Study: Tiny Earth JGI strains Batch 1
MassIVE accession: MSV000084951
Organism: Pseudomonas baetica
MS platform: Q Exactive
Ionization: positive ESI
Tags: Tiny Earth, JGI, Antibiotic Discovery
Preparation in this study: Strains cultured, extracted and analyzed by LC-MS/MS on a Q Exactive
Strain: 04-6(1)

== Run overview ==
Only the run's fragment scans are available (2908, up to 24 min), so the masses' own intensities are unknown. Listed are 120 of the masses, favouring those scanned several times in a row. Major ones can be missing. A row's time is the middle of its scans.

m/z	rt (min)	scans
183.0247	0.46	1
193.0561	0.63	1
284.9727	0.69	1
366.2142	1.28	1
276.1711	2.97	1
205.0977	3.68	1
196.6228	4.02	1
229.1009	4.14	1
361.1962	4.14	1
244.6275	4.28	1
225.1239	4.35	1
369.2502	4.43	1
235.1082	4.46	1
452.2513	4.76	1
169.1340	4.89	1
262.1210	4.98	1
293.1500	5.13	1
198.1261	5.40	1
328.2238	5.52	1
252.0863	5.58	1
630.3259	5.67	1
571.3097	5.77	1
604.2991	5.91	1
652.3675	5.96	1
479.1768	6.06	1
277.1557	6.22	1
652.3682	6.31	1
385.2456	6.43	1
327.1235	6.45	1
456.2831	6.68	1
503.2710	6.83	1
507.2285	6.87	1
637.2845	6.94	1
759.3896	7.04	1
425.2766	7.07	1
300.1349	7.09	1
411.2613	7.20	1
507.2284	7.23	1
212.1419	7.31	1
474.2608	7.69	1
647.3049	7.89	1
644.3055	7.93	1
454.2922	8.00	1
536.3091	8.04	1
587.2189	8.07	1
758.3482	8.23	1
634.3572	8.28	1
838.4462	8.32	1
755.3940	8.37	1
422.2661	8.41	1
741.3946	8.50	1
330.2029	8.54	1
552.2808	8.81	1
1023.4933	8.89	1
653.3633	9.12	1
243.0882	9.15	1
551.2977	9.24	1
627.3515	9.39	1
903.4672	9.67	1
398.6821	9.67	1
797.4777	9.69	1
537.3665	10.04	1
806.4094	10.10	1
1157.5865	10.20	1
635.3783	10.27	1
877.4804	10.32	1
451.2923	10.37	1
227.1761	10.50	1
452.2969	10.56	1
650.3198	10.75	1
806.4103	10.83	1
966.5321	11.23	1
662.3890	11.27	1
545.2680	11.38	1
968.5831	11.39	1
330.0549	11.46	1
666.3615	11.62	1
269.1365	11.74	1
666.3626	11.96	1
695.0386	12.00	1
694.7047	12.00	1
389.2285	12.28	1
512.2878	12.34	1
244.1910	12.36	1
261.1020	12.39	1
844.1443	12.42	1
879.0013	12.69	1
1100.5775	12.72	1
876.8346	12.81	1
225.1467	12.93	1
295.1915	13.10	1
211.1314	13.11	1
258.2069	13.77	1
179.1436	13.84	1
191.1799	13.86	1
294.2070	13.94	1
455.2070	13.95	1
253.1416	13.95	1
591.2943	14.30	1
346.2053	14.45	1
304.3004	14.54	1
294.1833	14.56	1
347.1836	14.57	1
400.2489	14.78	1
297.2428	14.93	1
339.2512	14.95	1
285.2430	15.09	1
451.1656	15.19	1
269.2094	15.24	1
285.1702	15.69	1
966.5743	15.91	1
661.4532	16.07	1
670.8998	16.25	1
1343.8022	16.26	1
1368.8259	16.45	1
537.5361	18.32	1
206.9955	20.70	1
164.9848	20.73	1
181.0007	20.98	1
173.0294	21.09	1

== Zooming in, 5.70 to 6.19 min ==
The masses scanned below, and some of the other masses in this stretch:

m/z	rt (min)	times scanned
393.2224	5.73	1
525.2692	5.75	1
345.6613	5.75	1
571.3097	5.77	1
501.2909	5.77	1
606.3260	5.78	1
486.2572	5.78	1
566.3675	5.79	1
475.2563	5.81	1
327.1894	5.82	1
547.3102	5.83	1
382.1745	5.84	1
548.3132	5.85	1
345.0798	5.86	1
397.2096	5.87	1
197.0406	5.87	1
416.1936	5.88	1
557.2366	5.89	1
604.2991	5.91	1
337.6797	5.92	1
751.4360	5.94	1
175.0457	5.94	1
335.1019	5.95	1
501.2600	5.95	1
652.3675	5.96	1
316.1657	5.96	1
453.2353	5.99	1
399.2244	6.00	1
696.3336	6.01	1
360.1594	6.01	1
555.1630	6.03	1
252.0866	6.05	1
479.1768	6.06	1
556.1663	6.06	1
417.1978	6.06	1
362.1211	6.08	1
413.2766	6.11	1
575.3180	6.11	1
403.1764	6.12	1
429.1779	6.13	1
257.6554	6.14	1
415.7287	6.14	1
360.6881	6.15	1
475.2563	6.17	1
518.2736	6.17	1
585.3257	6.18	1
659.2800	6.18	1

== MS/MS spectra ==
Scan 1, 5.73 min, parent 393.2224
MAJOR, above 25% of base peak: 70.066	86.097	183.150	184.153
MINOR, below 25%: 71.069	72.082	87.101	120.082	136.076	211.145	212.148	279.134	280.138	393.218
Ion C20H30N3O5+, likely [M+H]+ of C20H29N3O5; structure open. The selected precursor is its M+1 isotope peak.

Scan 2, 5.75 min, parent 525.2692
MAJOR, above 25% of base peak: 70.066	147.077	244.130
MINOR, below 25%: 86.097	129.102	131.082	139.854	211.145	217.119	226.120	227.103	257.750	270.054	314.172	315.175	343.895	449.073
Ion formula probably C23H37N6O8+. A better scan would help confirm this.
Peak assignments: 315.175 = C21H21N3+•; 314.172 = C14H24N3O5+; 244.130 = C10H18N3O4+; 227.103 = C10H15N2O4+; 226.120 = C10H16N3O3+; 217.119 = C9H17N2O4+; 147.077 = C5H11N2O3+; 131.082 = C5H11N2O2+; 86.097 = C5H12N+; 70.066 = C4H8N+

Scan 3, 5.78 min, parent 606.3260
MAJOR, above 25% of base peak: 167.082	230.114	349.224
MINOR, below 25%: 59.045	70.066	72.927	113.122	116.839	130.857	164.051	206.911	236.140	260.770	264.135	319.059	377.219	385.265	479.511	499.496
By mass alone: 167.082 C8H11N2O2+. Ranked ion formulas (unconfirmed): C28H44N7O8+, score 0.10. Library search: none.

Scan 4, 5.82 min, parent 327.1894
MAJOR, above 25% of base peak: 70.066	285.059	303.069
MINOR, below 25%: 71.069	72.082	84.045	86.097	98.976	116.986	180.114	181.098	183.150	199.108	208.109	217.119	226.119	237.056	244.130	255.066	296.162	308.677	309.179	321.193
By mass alone: 86.097 C5H12N+, 84.045 C4H6NO+. Formula: undetermined. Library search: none.

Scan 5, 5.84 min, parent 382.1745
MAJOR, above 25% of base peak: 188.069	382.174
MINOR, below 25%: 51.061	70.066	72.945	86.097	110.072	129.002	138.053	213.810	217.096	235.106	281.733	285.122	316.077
Tentatively Pro-Pro-Phe, O=C(O)C(Cc1ccccc1)NC(=O)C1CCCN1C(=O)C1CCCN1 or a related isomer (C19H25N3O4, [M+Na]+).
Ranked candidates for C19H25N3O4 [M+Na]+: Pro-Pro-Phe, O=C(O)C(Cc1ccccc1)NC(=O)C1CCCN1C(=O)C1CCCN1 (49%); none of these (51%)
Peak assignments: 382.174 = C19H25N3NaO4+ precursor; 285.122 = C14H18N2NaO3+ loss of C5H7NO; 235.106 = C10H16N2NaO3+; 217.096 = C10H14N2NaO2+; 188.069 = C9H11NNaO2+; 138.053 = C5H9NNaO2+; 110.072 = C5H8N3+; 86.097 = C5H12N+; 70.066 = C4H8N+

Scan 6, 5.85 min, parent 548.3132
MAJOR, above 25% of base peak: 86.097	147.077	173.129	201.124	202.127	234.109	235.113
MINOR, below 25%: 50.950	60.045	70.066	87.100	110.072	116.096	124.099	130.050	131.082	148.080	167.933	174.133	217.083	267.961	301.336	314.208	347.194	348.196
Ion C23H43N6O9+, likely [M+H]+ of C23H42N6O9; structure open. The selected precursor is its M+1 isotope peak.

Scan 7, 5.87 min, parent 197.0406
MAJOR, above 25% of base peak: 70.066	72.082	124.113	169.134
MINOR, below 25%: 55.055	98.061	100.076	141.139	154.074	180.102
Reads as inorganic or metal-containing ion. A better scan would help confirm this.

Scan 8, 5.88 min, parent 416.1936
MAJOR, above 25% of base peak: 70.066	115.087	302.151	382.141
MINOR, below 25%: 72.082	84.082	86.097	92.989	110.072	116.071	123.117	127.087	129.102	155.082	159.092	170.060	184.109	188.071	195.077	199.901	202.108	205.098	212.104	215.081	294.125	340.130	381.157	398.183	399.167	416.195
[M+H]+ of C20H25N5O5; probably NC(=O)CC(N)C(=O)N1CCCC1C(=O)NC(Cc1c[nH]c2ccccc12)C(=O)O or a near isomer. Class: Carboxylic acids and derivatives.
Peak assignments: 416.195 = C20H26N5O5+ precursor; 399.167 = C20H23N4O5+ loss of NH3; 398.183 = C20H24N5O4+ loss of H2O; 381.157 = C20H21N4O4+ loss of H2O + NH3; 340.130 = C18H18N3O4+ loss of C2H8N2O; 302.151 = C16H20N3O3+; 294.125 = C17H16N3O2+; 212.104 = C9H14N3O3+; 205.098 = C11H13N2O2+; 202.108 = C9H16NO4+; 195.077 = C9H11N2O3+; 188.071 = C11H10NO2+; 184.109 = C8H14N3O2+; 159.092 = C10H11N2+; 155.082 = C7H11N2O2+; 127.087 = C6H11N2O+; 123.117 = C9H15+; 116.071 = C5H10NO2+; 115.087 = C5H11N2O+; 110.072 = C5H8N3+; 86.097 = C5H12N+; 84.082 = C5H10N+; 72.082 = C4H10N+; 70.066 = C4H8N+

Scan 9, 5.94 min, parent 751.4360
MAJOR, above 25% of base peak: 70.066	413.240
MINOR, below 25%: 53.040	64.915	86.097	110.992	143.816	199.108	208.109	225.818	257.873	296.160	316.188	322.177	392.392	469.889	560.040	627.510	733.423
Ion C35H59N8O10+, likely [M+H]+ of C35H58N8O10; structure open. Class: Polypeptides.
Peak assignments: 322.177 = C16H24N3O4+; 316.188 = C14H26N3O5+; 208.109 = C10H14N3O2+; 199.108 = C9H15N2O3+; 86.097 = C5H12N+; 70.066 = C4H8N+; 53.040 = C4H5+

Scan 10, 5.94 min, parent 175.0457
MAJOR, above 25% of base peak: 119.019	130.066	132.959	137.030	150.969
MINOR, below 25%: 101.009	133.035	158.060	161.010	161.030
Reads as inorganic or metal-containing ion. A better scan would help confirm this.

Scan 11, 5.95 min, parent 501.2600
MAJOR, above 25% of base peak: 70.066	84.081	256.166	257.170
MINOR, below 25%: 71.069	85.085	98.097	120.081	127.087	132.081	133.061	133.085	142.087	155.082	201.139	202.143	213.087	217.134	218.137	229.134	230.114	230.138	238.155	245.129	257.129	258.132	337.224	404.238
By mass alone: 155.082 C7H11N2O2+, 132.081 C9H10N+, 120.081 C8H10N+, 98.097 C6H12N+, 84.081 C5H10N+. Formula: undetermined. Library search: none.

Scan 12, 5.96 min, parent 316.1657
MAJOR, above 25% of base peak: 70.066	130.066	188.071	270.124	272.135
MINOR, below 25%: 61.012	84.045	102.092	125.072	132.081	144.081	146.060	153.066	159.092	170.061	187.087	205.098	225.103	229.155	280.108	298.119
Losses from the precursor: C2H6O to 270.124. By mass alone: 159.092 C10H11N2+, 153.066 C7H9N2O2+, 144.081 C10H10N+, 132.081 C9H10N+, 130.066 C9H8N+, 125.072 C6H9N2O+, 102.092 C5H12NO+, 84.045 C4H6NO+. Formula: undetermined. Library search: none.

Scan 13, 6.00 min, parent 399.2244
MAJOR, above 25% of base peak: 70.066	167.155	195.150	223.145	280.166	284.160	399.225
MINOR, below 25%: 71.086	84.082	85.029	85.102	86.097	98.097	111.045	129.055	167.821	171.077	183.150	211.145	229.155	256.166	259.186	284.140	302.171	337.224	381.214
Ion C18H31N4O6+, likely [M+H]+ of C18H30N4O6; structure open.
Peak assignments: 399.225 = C18H31N4O6+ precursor; 381.214 = C18H29N4O5+ loss of H2O; 337.224 = C17H29N4O3+ loss of CH2O3; 302.171 = C13H24N3O5+ loss of C5H7NO; 284.140 = C16H18N3O2+; 280.166 = C14H22N3O3+; 256.166 = C12H22N3O3+; 229.155 = C11H21N2O3+; 223.145 = C12H19N2O2+; 211.145 = C11H19N2O2+; 195.150 = C11H19N2O+; 183.150 = C10H19N2O+; 171.077 = C7H11N2O3+; 167.155 = C10H19N2+; 111.045 = C6H7O2+; 98.097 = C6H12N+; 86.097 = C5H12N+; 85.102 = C6H13+; 84.082 = C5H10N+; 70.066 = C4H8N+

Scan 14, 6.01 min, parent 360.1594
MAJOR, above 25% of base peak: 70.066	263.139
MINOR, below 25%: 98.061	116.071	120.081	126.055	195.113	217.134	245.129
By mass alone: 126.055 C6H8NO2+, 116.071 C5H10NO2+, 98.061 C5H8NO+. Formula: undetermined. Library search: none.

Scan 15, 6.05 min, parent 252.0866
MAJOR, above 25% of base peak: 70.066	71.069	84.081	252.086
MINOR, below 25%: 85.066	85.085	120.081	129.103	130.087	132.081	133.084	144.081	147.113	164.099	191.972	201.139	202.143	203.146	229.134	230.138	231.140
By mass alone: 132.081 C9H10N+, 84.081 C5H10N+. Formula: undetermined. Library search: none.

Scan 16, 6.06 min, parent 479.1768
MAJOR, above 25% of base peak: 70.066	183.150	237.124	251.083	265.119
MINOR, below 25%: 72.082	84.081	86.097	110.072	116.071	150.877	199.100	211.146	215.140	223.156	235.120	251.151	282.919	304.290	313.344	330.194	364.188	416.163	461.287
By mass alone: 116.071 C5H10NO2+, 110.072 C5H8N3+, 86.097 C5H12N+, 84.081 C5H10N+. Formula: undetermined. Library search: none.

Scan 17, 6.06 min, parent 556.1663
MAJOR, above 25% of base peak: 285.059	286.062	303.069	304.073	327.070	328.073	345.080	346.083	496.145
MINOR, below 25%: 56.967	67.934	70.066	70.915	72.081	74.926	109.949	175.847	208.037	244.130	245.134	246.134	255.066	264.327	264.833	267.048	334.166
Losses from the precursor: C2H4O2 to 496.145. By mass alone: 72.081 C4H10N+. Formula: undetermined. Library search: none.

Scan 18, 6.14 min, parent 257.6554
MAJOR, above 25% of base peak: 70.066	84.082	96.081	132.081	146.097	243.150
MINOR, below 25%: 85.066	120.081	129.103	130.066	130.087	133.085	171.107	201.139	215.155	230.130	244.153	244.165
Formula: undetermined. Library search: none.

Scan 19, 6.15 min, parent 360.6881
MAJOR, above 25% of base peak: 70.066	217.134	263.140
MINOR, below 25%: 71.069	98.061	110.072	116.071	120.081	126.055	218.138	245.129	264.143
By mass alone: 120.081 C8H10N+, 116.071 C5H10NO2+. Formula: undetermined. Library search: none.

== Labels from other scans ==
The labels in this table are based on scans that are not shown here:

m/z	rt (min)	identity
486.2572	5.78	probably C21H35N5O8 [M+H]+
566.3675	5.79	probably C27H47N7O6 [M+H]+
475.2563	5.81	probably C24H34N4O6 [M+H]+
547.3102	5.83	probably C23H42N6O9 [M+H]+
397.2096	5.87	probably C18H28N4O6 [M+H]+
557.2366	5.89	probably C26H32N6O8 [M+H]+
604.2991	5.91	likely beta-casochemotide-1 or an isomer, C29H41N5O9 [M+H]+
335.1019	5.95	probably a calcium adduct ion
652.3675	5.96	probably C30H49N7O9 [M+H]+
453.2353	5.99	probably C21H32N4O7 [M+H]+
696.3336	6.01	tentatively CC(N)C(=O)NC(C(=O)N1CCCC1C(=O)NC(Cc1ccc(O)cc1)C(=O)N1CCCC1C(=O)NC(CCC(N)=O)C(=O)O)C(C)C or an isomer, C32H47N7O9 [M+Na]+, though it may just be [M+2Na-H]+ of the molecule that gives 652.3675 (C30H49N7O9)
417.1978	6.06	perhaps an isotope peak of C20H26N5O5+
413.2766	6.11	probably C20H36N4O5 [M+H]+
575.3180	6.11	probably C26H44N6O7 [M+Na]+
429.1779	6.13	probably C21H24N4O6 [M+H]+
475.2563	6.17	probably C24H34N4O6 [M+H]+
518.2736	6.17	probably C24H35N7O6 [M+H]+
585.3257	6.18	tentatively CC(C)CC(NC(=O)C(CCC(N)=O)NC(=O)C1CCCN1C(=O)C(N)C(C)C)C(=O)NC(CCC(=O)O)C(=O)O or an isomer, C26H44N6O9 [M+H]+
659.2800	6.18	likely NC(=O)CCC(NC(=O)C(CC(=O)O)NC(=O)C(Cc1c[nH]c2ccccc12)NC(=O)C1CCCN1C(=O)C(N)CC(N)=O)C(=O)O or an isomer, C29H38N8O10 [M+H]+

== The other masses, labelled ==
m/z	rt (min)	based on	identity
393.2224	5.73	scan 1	perhaps an isotope peak of C20H30N3O5+
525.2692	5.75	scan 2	tentatively C23H37N6O8+
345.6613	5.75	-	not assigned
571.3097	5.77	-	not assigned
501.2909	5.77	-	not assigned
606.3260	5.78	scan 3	not assigned
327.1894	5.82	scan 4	not assigned
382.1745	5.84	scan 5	tentatively Pro-Pro-Phe or an isomer, C19H25N3O4 [M+Na]+
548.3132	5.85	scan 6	perhaps an isotope peak of C23H43N6O9+
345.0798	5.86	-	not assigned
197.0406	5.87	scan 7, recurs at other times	probably an inorganic or metal-containing ion (perhaps background, or a peak's tail)
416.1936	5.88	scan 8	likely NC(=O)CC(N)C(=O)N1CCCC1C(=O)NC(Cc1c[nH]c2ccccc12)C(=O)O or an isomer, C20H25N5O5 [M+H]+
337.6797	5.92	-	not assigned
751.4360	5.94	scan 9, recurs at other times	probably C35H58N8O10 [M+H]+ (perhaps background, or a peak's tail)
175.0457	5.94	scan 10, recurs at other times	probably an inorganic or metal-containing ion (perhaps background, or a peak's tail)
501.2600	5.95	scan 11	not assigned
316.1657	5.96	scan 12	not assigned
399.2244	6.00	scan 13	probably C18H30N4O6 [M+H]+
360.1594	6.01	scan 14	not assigned
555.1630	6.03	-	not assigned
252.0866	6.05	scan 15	not assigned
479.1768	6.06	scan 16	not assigned
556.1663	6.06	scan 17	not assigned
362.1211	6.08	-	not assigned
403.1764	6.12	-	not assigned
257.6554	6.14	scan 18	not assigned
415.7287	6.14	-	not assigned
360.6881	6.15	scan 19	not assigned